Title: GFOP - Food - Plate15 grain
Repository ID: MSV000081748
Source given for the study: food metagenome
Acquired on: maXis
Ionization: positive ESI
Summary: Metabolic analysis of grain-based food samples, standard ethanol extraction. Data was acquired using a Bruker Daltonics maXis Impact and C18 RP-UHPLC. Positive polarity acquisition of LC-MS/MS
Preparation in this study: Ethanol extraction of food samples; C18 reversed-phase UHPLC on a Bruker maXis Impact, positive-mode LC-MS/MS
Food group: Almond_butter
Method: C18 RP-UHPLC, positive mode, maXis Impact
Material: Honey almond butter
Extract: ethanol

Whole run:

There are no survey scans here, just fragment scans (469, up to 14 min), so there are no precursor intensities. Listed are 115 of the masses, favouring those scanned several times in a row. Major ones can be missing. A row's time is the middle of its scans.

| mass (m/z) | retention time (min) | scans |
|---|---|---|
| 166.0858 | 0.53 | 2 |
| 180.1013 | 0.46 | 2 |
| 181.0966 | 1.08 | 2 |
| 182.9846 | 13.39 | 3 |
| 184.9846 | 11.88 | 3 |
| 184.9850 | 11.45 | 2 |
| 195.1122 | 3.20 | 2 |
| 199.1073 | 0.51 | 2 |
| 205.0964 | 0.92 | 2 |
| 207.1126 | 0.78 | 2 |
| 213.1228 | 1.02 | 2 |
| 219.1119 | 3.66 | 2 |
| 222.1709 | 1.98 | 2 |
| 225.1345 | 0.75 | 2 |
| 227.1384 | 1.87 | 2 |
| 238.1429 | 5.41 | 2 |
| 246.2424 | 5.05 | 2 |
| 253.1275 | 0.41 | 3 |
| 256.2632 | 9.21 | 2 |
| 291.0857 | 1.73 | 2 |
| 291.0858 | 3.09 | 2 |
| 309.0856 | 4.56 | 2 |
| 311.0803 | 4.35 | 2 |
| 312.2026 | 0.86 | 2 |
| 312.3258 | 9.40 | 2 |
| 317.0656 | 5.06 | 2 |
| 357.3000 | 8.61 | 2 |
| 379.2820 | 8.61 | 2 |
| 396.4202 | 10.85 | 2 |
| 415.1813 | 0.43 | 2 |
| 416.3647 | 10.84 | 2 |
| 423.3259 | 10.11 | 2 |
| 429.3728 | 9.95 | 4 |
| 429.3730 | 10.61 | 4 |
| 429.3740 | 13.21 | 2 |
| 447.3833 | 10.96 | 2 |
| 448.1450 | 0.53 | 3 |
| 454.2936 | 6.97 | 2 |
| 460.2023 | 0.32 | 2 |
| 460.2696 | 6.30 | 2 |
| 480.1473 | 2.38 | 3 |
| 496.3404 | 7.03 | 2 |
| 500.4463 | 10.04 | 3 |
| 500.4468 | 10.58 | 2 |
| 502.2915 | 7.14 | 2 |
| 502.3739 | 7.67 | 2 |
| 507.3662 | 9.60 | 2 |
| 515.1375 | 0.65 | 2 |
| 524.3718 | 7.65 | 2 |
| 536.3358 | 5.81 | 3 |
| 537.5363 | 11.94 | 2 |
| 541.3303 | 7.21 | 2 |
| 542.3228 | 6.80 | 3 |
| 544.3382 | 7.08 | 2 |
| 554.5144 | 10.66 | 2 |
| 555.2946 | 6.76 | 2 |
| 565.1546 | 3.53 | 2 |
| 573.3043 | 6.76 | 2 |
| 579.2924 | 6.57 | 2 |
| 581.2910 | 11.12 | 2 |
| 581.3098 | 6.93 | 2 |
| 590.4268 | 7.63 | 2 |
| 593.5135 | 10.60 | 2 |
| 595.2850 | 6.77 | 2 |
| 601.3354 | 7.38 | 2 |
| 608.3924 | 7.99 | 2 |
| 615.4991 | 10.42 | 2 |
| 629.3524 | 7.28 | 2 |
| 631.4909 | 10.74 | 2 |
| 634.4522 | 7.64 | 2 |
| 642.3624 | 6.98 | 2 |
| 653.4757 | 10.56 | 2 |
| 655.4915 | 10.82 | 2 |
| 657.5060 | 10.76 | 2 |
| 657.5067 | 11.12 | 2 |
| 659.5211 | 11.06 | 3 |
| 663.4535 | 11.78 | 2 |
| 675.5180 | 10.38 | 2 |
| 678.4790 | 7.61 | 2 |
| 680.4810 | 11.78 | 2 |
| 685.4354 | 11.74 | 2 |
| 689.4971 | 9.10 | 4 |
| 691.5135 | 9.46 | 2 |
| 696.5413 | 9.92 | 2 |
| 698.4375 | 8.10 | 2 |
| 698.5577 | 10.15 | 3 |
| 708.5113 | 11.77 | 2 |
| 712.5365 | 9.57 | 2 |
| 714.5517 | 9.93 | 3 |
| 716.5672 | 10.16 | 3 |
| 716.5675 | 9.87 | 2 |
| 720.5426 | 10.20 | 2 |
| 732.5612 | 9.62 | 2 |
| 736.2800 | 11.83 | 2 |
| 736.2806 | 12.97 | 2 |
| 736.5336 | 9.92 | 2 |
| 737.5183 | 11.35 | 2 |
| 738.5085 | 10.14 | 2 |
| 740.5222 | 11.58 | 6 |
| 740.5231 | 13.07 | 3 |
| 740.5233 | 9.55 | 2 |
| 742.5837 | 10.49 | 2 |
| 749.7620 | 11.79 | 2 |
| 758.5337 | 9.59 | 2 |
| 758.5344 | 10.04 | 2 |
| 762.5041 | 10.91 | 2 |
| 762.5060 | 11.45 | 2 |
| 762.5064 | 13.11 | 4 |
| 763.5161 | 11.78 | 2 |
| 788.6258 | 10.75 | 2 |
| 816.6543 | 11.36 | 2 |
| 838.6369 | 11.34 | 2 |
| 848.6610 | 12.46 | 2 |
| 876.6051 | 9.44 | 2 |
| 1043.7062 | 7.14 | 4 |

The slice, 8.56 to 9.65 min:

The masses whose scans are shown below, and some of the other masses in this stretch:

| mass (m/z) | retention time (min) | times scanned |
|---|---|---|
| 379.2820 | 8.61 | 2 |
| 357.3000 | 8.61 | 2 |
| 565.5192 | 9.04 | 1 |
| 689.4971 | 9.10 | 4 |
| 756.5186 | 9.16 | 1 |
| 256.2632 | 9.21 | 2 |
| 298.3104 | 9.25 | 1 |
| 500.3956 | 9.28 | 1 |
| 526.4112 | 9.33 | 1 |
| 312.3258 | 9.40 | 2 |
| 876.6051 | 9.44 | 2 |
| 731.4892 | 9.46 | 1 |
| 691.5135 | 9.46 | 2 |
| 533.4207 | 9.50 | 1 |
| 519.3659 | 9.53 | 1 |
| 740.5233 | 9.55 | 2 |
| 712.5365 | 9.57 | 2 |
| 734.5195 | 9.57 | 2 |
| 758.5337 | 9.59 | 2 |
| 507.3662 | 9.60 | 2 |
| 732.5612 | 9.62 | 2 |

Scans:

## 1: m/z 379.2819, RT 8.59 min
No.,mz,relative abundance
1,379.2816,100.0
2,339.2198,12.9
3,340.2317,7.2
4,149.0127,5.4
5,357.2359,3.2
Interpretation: Composition C21H40NaO4+; not identified further. This ion alone may not settle the call.

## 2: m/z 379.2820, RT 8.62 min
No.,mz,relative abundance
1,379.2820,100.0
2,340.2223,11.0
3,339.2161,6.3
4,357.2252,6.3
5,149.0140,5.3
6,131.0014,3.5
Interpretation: Composition C21H40NaO4+; not identified further. This ion alone may not settle the call.

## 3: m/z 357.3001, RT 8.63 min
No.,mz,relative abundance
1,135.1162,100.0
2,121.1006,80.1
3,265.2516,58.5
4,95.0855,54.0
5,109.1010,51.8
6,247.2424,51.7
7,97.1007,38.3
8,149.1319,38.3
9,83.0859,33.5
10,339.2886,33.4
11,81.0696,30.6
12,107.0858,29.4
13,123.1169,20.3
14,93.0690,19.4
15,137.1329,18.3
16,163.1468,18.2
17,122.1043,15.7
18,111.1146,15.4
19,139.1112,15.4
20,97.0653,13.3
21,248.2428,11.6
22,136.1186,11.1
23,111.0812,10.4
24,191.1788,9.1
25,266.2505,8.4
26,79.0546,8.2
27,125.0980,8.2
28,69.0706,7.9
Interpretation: Assigned ions: 265.2516 C18H33O+, 135.1162 C10H15+, 121.1006 C9H13+. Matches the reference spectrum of MG 18:1: C21H40O4, ion [M+H]+. Double-bond position and branching are not determined. Compound class: monoacylglycerol.

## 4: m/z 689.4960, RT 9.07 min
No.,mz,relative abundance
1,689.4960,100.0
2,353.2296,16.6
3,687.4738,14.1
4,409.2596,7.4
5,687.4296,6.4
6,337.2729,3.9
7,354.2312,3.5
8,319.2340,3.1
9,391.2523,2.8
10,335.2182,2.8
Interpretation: Tentative composition C39H70NaO8+.

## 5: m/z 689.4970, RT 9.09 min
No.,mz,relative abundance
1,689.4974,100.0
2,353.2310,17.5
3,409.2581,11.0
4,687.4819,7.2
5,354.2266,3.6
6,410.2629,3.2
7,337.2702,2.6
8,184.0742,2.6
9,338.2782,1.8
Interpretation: Tentative composition C39H70NaO8+.

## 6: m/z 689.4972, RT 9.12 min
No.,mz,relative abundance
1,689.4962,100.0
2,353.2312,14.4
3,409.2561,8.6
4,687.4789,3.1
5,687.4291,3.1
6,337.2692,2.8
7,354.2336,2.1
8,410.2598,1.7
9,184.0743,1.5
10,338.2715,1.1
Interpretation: Tentative composition C39H70NaO8+.

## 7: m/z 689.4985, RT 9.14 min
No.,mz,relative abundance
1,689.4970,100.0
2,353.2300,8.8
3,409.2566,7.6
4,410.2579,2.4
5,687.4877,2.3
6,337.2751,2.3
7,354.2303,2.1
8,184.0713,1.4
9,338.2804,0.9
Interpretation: Tentative composition C39H70NaO8+.

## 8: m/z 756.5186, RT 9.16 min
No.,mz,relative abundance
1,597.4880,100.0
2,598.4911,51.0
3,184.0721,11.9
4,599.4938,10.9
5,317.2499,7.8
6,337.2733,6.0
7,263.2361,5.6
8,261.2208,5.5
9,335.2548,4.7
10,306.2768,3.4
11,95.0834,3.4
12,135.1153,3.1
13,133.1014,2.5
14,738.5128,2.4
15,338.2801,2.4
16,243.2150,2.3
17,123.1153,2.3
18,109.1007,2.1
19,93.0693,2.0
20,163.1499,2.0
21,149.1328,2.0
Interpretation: Assigned product ions: 598.4911 C35H69NO4P+, 337.2733 C21H37O3+, 184.0721 C5H15NO4P+. Tentatively the lipid PE 36:4;O (C41H74NO9P, [M+H]+).

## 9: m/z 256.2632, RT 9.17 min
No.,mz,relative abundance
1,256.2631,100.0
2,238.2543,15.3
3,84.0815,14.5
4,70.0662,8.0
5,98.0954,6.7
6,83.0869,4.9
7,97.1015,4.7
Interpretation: Likely formula C16H33NO ([M+H]+, ion C16H34NO+).

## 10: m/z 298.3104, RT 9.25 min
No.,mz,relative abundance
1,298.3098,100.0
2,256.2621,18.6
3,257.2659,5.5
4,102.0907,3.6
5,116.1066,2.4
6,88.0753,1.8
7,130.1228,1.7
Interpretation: Peaks explained: 256.2621 C16H34NO+, 116.1066 C6H14NO+, 102.0907 C5H12NO+, 88.0753 C4H10NO+. Likely formula C19H39NO ([M+H]+, ion C19H40NO+). Class: Fatty Acyls.
Possible structures for C19H39NO [M+H]+ (probability):
0.15 Hexadecanoic acid propylamide, CCCCCCCCCCCCCCCC(=O)NCCC
0.09 Palmitoylisopropylamide, CCCCCCCCCCCCCCCC(=O)NC(C)C
0.76 not listed

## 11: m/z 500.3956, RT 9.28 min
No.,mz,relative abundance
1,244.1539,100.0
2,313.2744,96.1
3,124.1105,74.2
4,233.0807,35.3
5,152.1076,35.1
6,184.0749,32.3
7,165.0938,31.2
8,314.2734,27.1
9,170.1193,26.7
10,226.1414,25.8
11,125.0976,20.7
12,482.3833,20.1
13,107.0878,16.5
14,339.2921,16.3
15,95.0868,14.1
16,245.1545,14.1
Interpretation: Neutral losses: H2O to 482.3833. Small ions: 152.1076 C9H14NO+.

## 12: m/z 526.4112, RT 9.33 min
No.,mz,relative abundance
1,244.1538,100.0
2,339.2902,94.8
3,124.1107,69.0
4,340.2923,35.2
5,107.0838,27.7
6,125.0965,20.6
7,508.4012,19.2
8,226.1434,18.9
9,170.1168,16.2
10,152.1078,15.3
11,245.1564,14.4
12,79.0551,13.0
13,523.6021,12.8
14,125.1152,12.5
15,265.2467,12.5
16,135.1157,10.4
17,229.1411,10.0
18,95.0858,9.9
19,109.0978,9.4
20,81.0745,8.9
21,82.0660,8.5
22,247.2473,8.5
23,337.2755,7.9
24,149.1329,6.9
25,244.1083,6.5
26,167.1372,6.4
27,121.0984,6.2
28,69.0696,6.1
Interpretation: Fragments: 508.4012 C30H54NO5+, 339.2902 C21H39O3+, 244.1538 C12H22NO4+, 125.0965 C8H13O+, 124.1107 C8H14N+, 107.0838 C8H11+. Likely formula C30H55NO6 ([M+H]+, ion C30H56NO6+).

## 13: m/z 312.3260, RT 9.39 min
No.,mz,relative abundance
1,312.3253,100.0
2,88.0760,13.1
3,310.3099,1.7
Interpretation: Likely formula C20H41NO ([M+H]+, ion C20H42NO+).
Possible structures for C20H41NO [M+H]+ (probability):
0.20 4-hexadecylmorpholine, CCCCCCCCCCCCCCCCN1CCOCC1
0.80 not listed

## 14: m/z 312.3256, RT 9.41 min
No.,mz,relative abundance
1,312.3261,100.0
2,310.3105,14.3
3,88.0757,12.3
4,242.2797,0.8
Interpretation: Likely formula C20H41NO ([M+H]+, ion C20H42NO+).

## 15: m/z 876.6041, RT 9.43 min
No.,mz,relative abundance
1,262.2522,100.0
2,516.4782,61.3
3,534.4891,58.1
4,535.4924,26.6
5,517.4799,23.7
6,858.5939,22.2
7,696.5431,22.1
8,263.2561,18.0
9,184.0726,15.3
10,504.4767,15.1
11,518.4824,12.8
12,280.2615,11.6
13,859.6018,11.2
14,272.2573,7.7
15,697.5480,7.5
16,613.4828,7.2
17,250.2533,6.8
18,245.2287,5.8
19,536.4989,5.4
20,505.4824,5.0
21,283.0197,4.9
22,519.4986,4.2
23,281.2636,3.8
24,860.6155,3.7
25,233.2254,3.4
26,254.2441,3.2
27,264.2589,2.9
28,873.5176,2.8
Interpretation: Fragment formulas: 534.4891 C34H64NO3+, 516.4782 C34H62NO2+, 262.2522 C18H32N+. Tentatively the lipid Hex2Cer 34:2;O3 (C46H85NO14, [M+H]+).

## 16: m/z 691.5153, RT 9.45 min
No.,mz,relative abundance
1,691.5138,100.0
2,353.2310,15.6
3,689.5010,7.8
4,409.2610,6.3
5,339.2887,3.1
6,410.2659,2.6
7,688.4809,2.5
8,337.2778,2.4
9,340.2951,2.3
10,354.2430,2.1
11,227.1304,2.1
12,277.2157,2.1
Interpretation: Tentative composition C39H72NaO8+.

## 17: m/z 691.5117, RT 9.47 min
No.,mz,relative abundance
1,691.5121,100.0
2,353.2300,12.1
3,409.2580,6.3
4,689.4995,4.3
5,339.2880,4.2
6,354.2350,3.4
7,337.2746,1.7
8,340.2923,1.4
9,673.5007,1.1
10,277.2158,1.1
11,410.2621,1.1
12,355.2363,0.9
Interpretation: Assigned product ions: 673.5007 C39H70NaO7+, 337.2746 C21H37O3+, 277.2158 C18H29O2+. Tentative composition C39H72NaO8+.

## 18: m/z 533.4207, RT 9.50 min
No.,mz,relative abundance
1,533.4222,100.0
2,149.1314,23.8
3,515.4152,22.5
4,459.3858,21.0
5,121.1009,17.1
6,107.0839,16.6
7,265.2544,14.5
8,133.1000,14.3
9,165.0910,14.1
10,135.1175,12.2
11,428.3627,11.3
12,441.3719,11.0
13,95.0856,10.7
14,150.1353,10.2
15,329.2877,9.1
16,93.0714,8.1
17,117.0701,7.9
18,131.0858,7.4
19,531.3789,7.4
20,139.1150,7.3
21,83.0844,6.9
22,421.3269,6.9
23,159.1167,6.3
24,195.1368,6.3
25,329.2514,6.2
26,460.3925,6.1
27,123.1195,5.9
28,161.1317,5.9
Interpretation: Small ions: 135.1175 C10H15+, 131.0858 C10H11+, 121.1009 C9H13+, 117.0701 C9H9+, 95.0856 C7H11+.

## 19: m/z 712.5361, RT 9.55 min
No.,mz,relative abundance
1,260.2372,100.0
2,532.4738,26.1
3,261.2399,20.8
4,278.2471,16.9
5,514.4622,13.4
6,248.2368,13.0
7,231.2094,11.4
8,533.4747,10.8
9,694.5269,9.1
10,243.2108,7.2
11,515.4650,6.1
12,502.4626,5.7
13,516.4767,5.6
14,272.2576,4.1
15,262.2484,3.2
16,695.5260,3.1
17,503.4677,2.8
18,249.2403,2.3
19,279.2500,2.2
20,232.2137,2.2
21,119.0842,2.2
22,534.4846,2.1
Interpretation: Peaks explained: 532.4738 C34H62NO3+, 514.4622 C34H60NO2+, 278.2471 C18H32NO+, 260.2372 C18H30N+, 248.2368 C17H30N+, 231.2094 C17H27+. Tentatively the lipid HexCer 34:3;O3 (C40H73NO9, [M+H]+).

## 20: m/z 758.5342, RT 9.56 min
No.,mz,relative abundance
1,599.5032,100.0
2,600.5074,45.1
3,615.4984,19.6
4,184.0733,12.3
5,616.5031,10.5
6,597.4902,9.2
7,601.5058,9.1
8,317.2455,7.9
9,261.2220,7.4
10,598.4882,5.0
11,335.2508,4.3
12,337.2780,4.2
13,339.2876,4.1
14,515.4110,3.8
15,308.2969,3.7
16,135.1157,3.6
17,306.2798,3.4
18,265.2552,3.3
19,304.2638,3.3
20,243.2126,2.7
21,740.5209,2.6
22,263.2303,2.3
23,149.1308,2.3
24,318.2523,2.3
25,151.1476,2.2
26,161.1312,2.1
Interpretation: Assigned ions: 616.5031 C35H71NO5P+, 615.4984 C39H67O5+, 599.5032 C39H67O4+, 184.0733 C5H15NO4P+. Tentative composition C41H77NO9P+.

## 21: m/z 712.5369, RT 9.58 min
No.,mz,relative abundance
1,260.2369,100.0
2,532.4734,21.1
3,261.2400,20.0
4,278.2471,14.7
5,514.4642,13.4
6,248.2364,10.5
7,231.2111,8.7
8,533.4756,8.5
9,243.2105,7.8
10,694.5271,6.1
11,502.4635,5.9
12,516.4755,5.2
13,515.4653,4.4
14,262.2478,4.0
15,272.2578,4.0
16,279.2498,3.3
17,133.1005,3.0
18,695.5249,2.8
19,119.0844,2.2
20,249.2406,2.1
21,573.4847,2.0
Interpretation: Peaks explained: 532.4734 C34H62NO3+, 514.4642 C34H60NO2+, 278.2471 C18H32NO+, 260.2369 C18H30N+. Tentatively the lipid HexCer 34:3;O3 (C40H73NO9, [M+H]+).

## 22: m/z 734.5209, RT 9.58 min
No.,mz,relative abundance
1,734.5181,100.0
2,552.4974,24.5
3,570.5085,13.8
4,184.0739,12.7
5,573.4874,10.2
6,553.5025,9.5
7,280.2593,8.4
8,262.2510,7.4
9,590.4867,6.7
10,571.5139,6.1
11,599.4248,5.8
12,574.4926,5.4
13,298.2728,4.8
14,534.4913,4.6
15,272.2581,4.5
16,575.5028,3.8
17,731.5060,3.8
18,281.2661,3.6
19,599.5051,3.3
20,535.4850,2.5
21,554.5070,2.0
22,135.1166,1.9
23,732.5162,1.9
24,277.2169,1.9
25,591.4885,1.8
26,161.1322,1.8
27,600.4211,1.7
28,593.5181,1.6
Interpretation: Comes out with scan 19, and together they fit one molecule, C40H73NO9, as [M+H]+ there and [M+Na]+ here. Without that clue: Small ions: 161.1322 C12H17+, 135.1166 C10H15+.

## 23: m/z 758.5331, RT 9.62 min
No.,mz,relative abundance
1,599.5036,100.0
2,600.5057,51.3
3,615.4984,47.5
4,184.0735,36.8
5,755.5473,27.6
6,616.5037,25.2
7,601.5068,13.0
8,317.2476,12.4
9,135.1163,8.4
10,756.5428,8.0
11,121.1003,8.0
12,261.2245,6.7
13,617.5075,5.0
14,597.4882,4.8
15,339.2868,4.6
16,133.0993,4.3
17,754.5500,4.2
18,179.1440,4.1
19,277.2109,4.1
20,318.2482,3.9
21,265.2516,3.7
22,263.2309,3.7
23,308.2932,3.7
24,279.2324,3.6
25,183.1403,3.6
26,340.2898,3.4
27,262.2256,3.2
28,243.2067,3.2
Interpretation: Fragments: 615.4984 C39H67O5+, 600.5057 C35H71NO4P+, 599.5036 C39H67O4+. Tentative composition C41H77NO9P+.

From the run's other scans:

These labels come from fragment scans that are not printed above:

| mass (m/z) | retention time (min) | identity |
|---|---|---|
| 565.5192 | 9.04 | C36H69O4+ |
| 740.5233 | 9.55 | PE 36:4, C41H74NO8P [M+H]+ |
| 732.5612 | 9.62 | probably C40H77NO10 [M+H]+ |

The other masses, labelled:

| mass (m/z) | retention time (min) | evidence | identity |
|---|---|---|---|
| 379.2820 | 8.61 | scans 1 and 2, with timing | probably [M+Na]+ of the molecule that gives 357.3000 (putatively MG 18:1) |
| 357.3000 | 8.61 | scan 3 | putatively MG 18:1, C21H40O4 [M+H]+ |
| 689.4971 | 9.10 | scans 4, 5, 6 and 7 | tentatively C39H70NaO8+ |
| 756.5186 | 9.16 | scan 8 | tentatively PE 36:4;O, C41H74NO9P [M+H]+ |
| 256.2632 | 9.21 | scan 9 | probably C16H33NO [M+H]+ |
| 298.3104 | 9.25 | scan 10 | probably C19H39NO [M+H]+ |
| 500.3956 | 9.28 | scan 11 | unassigned |
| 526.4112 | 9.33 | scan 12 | probably C30H55NO6 [M+H]+ |
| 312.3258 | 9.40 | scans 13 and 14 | probably C20H41NO [M+H]+ |
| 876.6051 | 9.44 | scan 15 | tentatively Hex2Cer 34:2;O3, C46H85NO14 [M+H]+ |
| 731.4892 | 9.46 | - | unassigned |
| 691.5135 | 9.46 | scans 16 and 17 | tentatively C39H72NaO8+ |
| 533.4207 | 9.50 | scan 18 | unassigned |
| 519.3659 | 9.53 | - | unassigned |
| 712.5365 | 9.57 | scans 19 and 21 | tentatively HexCer 34:3;O3, C40H73NO9 [M+H]+ |
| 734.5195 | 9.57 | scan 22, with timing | probably [M+Na]+ of the molecule that gives 712.5365 (tentatively HexCer 34:3;O3) |
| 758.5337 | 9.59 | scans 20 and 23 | tentatively C41H77NO9P+ |
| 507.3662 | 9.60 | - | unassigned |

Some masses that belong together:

- At 8.61 min, 2 masses probably come from one molecule, putatively MG 18:1 (C21H40O4): 357.3000 [M+H]+ and 379.2820 [M+Na]+.
- At 9.57 min, 2 masses probably come from one molecule, tentatively HexCer 34:3;O3 (C40H73NO9): 712.5365 [M+H]+ and 734.5195 [M+Na]+.